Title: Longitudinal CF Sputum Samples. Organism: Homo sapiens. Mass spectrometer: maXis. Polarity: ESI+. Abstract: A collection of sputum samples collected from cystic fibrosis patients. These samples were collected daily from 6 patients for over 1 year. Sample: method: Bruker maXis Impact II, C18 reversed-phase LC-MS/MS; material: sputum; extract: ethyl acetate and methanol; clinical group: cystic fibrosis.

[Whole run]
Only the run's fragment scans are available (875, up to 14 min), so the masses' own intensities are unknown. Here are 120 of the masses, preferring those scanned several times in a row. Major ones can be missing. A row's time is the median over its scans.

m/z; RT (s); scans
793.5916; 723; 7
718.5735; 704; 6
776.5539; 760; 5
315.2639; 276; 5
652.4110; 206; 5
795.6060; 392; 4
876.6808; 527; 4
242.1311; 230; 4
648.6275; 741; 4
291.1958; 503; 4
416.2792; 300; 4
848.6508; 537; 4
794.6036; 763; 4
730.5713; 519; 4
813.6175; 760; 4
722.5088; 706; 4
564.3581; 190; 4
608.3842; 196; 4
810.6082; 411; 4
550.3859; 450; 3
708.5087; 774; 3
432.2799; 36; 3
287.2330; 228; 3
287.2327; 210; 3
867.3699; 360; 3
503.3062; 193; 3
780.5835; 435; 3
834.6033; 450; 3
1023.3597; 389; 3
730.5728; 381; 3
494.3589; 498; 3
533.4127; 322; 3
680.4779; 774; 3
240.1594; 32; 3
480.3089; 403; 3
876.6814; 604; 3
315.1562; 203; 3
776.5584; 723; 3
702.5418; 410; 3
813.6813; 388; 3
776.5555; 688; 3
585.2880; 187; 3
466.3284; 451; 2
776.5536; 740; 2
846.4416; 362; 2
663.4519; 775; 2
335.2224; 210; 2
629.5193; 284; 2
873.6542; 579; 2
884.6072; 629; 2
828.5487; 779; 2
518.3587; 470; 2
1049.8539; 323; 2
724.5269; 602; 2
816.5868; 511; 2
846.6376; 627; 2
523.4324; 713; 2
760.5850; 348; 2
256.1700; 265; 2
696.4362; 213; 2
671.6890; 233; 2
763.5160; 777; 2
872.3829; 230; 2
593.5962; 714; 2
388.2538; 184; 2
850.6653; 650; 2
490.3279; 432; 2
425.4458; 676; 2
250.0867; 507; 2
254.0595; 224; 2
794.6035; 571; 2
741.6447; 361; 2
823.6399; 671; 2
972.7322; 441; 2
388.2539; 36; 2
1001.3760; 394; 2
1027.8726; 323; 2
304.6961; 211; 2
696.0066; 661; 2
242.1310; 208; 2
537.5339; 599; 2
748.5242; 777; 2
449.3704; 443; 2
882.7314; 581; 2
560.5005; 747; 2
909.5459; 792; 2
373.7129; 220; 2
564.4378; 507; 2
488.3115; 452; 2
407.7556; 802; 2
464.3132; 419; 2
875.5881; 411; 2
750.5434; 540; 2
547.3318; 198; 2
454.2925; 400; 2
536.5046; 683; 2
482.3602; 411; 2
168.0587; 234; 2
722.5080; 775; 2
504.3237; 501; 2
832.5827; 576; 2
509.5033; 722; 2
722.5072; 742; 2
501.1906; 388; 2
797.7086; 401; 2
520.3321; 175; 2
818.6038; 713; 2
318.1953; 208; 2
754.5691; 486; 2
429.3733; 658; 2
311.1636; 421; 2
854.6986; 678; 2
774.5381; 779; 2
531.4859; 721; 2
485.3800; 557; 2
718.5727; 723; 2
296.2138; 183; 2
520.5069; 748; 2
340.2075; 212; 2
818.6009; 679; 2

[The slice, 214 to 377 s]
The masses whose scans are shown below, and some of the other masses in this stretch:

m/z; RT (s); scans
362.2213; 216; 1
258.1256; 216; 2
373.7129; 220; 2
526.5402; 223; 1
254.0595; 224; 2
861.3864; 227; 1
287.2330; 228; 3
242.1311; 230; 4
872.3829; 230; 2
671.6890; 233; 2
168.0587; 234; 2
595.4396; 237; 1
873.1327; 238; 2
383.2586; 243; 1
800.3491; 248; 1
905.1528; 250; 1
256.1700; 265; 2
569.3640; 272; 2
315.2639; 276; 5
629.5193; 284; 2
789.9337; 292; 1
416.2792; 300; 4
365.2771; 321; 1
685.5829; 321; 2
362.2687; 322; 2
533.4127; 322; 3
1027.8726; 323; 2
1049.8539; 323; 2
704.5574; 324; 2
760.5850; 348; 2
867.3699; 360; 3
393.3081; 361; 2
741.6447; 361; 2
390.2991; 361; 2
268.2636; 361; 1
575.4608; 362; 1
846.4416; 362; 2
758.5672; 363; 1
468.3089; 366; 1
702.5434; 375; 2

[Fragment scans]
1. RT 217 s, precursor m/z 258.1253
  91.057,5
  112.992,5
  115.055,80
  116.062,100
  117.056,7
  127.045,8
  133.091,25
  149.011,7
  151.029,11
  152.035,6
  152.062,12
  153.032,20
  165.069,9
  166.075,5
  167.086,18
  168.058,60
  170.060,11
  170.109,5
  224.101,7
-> Tentatively CC(NC(C)(C)CO)C(O)c1cccc(Cl)c1 (C13H20ClNO2, [M+H]+). Likely class: Benzene and substituted derivatives.
Peaks:
- 168.058 C9H11ClN+ loss of C4H10O2
- 165.069 C7H14ClO2+ loss of C6H7N
- 116.062 C9H8+•
- 115.055 C9H7+
Chance of each structure for C13H20ClNO2 [M+H]+:
- CC(NC(C)(C)CO)C(O)c1cccc(Cl)c1, p=57%
- COCC(C)OC(c1cccc(Cl)c1)C(C)N, p=4%
- CC(NC(C)(C)CO)C(O)c1ccc(Cl)cc1, p=4%
- not listed, p=35%

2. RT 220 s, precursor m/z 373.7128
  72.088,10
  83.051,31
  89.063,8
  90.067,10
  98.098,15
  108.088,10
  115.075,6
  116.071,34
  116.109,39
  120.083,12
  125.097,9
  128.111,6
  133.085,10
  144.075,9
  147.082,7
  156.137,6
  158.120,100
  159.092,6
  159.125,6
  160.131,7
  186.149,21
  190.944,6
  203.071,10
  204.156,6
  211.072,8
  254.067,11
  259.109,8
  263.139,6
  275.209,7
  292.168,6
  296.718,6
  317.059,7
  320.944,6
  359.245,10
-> Small ions: 125.097 C8H13O+, 116.071 C5H10NO2+, 98.098 C6H12N+.

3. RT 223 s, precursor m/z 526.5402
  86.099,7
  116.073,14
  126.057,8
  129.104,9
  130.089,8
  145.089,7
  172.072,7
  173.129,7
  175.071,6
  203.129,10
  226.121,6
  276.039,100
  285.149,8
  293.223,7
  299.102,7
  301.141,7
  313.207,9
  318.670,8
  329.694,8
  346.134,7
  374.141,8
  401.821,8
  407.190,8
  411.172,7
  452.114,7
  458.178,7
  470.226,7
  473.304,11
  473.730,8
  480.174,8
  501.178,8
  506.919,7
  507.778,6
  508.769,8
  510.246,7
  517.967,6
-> Small ions: 172.072 C6H10N3O3+, 126.057 C6H8NO2+.

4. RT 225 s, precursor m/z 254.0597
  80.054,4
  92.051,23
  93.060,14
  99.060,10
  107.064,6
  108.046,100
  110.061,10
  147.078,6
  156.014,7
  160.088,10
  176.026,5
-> Likely formula C10H11N3O3S ([M+H]+, ion C10H12N3O3S+). Likely class: Benzene and substituted derivatives.
Peaks:
- 160.088 C9H10N3+ loss of CH2O3S
- 110.061 C6H8NO+
- 108.046 C6H6NO+
- 92.051 C6H6N+

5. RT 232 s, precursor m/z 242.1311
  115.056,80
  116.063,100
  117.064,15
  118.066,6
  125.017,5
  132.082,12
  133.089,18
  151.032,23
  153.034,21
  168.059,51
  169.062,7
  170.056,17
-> [M+H]+ of C13H20ClNO: threo-Dihydrobupropion, CC(NC(C)(C)C)C(O)c1cccc(Cl)c1. Likely class: Benzene and substituted derivatives.
Peaks:
- 168.059 C9H11ClN+ loss of C4H10O
- 153.034 C8H8ClN+•
- 132.082 C9H10N+
- 116.063 C9H8+•
- 115.056 C9H7+
Chance of each structure for C13H20ClNO [M+H]+:
- threo-Dihydrobupropion, CC(NC(C)(C)C)C(O)c1cccc(Cl)c1, p=96%
- not listed, p=4%

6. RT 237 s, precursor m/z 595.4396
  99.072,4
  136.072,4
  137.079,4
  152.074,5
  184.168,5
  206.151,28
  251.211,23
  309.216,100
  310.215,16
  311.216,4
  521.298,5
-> Likely carboxymethyl-dimethyl-[3-(octanoylamino)propyl]azanium, CCCCCCCC(=O)NCCC[N+](C)(C)CC(=O)[O-] (C15H30N2O3, [2M+Na]+). This ion alone may not settle the call.
Peaks:
- 251.211 C13H28N2NaO+ from *[N+](C)(C)CCCNC(=O)CCCCCCC
- 206.151 C8H20N3O3+
- 136.072 C3H10N3O3+

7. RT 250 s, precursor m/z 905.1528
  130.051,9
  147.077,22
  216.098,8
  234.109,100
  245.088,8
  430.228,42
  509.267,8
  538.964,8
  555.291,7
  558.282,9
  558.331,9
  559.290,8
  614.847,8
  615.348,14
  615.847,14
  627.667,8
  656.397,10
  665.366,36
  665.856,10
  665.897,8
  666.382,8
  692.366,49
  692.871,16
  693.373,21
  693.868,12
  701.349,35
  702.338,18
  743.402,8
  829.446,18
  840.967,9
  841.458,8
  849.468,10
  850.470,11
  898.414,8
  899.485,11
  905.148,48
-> Small ions: 147.077 C5H11N2O3+, 130.051 C5H8NO3+.

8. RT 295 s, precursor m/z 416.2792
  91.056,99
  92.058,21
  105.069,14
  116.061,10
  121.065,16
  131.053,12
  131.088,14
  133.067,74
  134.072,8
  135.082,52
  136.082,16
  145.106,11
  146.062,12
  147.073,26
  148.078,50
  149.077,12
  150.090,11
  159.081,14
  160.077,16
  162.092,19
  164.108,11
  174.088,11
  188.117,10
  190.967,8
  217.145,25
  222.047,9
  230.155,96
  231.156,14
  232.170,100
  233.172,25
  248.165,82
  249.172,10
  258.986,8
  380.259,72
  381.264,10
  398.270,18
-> Salmeterol, C25H37NO4, [M+H]+, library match (level 2). SMILES OCc1cc(C(O)CNCCCCCCOCCCCc2ccccc2)ccc1O. Class: Benzenoids / Benzene and substituted derivatives.
Peaks:
- 398.270 C25H36NO3+ loss of H2O
- 380.259 C25H34NO2+ loss of 2 H2O
- 232.170 C15H22NO+
- 230.155 C15H20NO+
- 217.145 C11H21O4+
- 164.108 C10H14NO+
- 162.092 C10H12NO+
- 160.077 C10H10NO+
- 159.081 C11H11O+
- 146.062 C9H8NO+
- 135.082 C9H11O+
- 121.065 C8H9O+

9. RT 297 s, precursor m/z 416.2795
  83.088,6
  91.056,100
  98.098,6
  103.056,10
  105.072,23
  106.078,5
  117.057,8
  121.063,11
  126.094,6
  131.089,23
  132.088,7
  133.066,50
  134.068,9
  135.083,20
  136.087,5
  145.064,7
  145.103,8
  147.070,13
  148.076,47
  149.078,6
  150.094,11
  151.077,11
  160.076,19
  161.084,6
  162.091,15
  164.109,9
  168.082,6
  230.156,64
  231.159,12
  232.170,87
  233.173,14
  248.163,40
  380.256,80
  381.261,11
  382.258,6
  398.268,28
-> Putatively Salmeterol (C25H37NO4, [M+H]+): c1cccc(CCCCOCCCCCCNCC(O)c2ccc(O)c(CO)c2)c1 Stereochemistry is not determined. Belongs to Benzenoids / Benzene and substituted derivatives.
Peaks:
- 230.156 C15H20NO+
- 164.109 C10H14NO+
- 160.076 C10H10NO+
- 151.077 C9H11O2+
- 148.076 C9H10NO+
- 145.103 C11H13+
- 133.066 C9H9O+
- 103.056 C8H7+

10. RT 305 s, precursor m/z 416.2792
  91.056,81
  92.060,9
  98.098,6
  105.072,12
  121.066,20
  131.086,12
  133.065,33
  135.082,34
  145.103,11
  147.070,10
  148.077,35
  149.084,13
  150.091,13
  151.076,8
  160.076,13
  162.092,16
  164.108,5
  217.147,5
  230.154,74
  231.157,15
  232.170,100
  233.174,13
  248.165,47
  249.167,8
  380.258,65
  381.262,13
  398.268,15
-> C25H37NO4, seen as [M+H]+. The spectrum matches Salmeterol, OCc1cc(C(O)CNCCCCCCOCCCCc2ccccc2)ccc1O (MSI level 2). Class: Benzenoids > Benzene and substituted derivatives.
Peaks:
- 248.165 C15H22NO2+
- 232.170 C15H22NO+
- 230.154 C15H20NO+
- 164.108 C10H14NO+
- 162.092 C10H12NO+
- 160.076 C10H10NO+
- 151.076 C9H11O2+
- 149.084 C9H11NO+•
- 148.077 C9H10NO+
- 135.082 C9H11O+
- 133.065 C9H9O+
- 131.086 C10H11+
- 121.066 C8H9O+
- 98.098 C6H12N+

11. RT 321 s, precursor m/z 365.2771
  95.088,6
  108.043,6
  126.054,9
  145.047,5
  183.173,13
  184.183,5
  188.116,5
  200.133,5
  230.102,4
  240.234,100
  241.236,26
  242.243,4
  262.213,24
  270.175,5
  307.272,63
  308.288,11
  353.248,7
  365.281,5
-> Likely Lauramidopropyl betaine, CCCCCCCCCCCC(=O)NCCC[N+](C)(C)CC(=O)[O-] or a close isomer (C19H38N2O3, [M+Na]+). Likely class: Carboxylic acids and derivatives. This ion alone may not settle the call.
Peaks:
- 365.281 C19H38N2NaO3+ (precursor)
- 307.272 C17H36N2NaO+ loss of C2H2O2
- 240.234 C15H30NO+
- 126.054 C4H9NNaO2+
- 108.043 C4H7NNaO+

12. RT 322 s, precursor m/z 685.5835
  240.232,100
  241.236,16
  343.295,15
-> Appears at about the same time as scan 11, and together they fit one molecule, C19H38N2O3, as [M+Na]+ there and [2M+H]+ here. That would make the ion C38H77N4O6+.

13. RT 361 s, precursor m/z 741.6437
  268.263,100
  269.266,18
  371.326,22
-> Tentative composition C42H85N4O6+.

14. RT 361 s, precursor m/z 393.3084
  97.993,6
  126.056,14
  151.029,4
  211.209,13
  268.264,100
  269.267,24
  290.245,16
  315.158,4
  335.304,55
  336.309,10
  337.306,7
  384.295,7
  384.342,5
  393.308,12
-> [M+Na]+ of C21H42N2O3; a weak lead is Myristamidopropyl betaine, CCCCCCCCCCCCCC(=O)NCCC[N+](C)(C)CC(=O)[O-] or something close to it. This ion alone may not settle the call.
Peaks:
- 393.308 C21H42N2NaO3+ (precursor)
- 335.304 C19H40N2NaO+ loss of C2H2O2
- 268.264 C17H34NO+
- 126.056 C6H8NO2+

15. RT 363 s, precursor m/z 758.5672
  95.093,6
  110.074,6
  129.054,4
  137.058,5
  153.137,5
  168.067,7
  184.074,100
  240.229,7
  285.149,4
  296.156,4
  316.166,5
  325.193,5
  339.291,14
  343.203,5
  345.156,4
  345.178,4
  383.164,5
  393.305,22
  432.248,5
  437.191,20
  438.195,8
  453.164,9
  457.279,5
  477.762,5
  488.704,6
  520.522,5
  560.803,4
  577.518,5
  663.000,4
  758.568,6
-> PC 34:2, C42H80NO8P, [M+H]+; phosphatidylcholine by its class-specific fragments.
Peaks:
- 758.568 C42H81NO8P+ (precursor)
- 393.305 C27H39NO+•
- 383.164 C19H28O6P+
- 339.291 C21H39O3+
- 325.193 C18H30O3P+
- 168.067 C8H10NO3+

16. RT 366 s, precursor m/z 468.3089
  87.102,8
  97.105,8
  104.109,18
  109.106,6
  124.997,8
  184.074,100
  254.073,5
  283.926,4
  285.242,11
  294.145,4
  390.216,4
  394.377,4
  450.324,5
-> Lipid: LPC 14:0 (C22H46NO7P, [M+H]+).
Peaks:
- 104.109 C5H14NO+

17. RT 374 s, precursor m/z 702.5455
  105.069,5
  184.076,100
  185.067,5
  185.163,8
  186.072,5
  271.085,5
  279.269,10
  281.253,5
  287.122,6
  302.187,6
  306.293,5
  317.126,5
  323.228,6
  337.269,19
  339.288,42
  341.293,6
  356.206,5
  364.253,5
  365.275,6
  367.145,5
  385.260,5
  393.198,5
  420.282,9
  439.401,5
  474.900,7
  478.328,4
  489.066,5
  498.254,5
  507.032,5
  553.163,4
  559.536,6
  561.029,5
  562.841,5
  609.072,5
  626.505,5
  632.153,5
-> Tentative composition C39H77NO7P+. Likely class: Glycerophospholipids.
Peaks:
- 364.253 C21H34NO4+
- 279.269 C19H35O+

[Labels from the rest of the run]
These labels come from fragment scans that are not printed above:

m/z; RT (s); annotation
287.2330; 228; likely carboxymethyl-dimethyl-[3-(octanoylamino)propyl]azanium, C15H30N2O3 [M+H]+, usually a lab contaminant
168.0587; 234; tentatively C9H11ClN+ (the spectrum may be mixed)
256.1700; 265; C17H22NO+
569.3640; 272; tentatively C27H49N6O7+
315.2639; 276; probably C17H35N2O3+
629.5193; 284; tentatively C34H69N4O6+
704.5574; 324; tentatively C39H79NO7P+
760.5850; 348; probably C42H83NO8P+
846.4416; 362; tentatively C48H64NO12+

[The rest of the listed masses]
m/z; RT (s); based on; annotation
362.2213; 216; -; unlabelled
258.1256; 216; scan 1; tentatively CC(NC(C)(C)CO)C(O)c1cccc(Cl)c1, C13H20ClNO2 [M+H]+
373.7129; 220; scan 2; unlabelled
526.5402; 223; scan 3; unlabelled
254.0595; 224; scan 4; probably C10H11N3O3S [M+H]+
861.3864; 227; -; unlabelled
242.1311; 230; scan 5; threo-Dihydrobupropion, C13H20ClNO [M+H]+
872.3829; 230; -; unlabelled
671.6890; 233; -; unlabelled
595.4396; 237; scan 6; likely carboxymethyl-dimethyl-[3-(octanoylamino)propyl]azanium, C15H30N2O3 [2M+Na]+, usually a lab contaminant
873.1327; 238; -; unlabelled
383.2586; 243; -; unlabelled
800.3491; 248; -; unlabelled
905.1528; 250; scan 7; unlabelled
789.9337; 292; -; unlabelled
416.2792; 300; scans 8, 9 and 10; putatively Salmeterol, C25H37NO4 [M+H]+
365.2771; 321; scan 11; likely Lauramidopropyl betaine or an isomer, C19H38N2O3 [M+Na]+, usually a lab contaminant
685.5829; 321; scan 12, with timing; probably [2M+H]+ of the molecule that gives 365.2771 (likely Lauramidopropyl betaine or an isomer), usually a lab contaminant
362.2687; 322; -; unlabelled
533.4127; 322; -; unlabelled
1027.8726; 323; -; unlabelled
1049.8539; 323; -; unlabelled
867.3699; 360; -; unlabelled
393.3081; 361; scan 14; tentatively Myristamidopropyl betaine or an isomer, C21H42N2O3 [M+Na]+, usually a lab contaminant
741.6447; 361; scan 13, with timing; probably [2M+H]+ of the molecule that gives 393.3081 (tentatively Myristamidopropyl betaine or an isomer), usually a lab contaminant
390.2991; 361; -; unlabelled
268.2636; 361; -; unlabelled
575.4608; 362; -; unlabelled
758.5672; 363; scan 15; PC 34:2, C42H80NO8P [M+H]+
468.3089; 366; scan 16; LPC 14:0, C22H46NO7P [M+H]+
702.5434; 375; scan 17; tentatively C39H77NO7P+

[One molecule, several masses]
- At 321 s, 2 masses probably come from one molecule, likely Lauramidopropyl betaine or an isomer (C19H38N2O3), usually a lab contaminant: 365.2771 [M+Na]+ and 685.5829 [2M+H]+.
- At 361 s, 2 masses probably come from one molecule, tentatively Myristamidopropyl betaine or an isomer (C21H42N2O3), usually a lab contaminant: 393.3081 [M+Na]+ and 741.6447 [2M+H]+.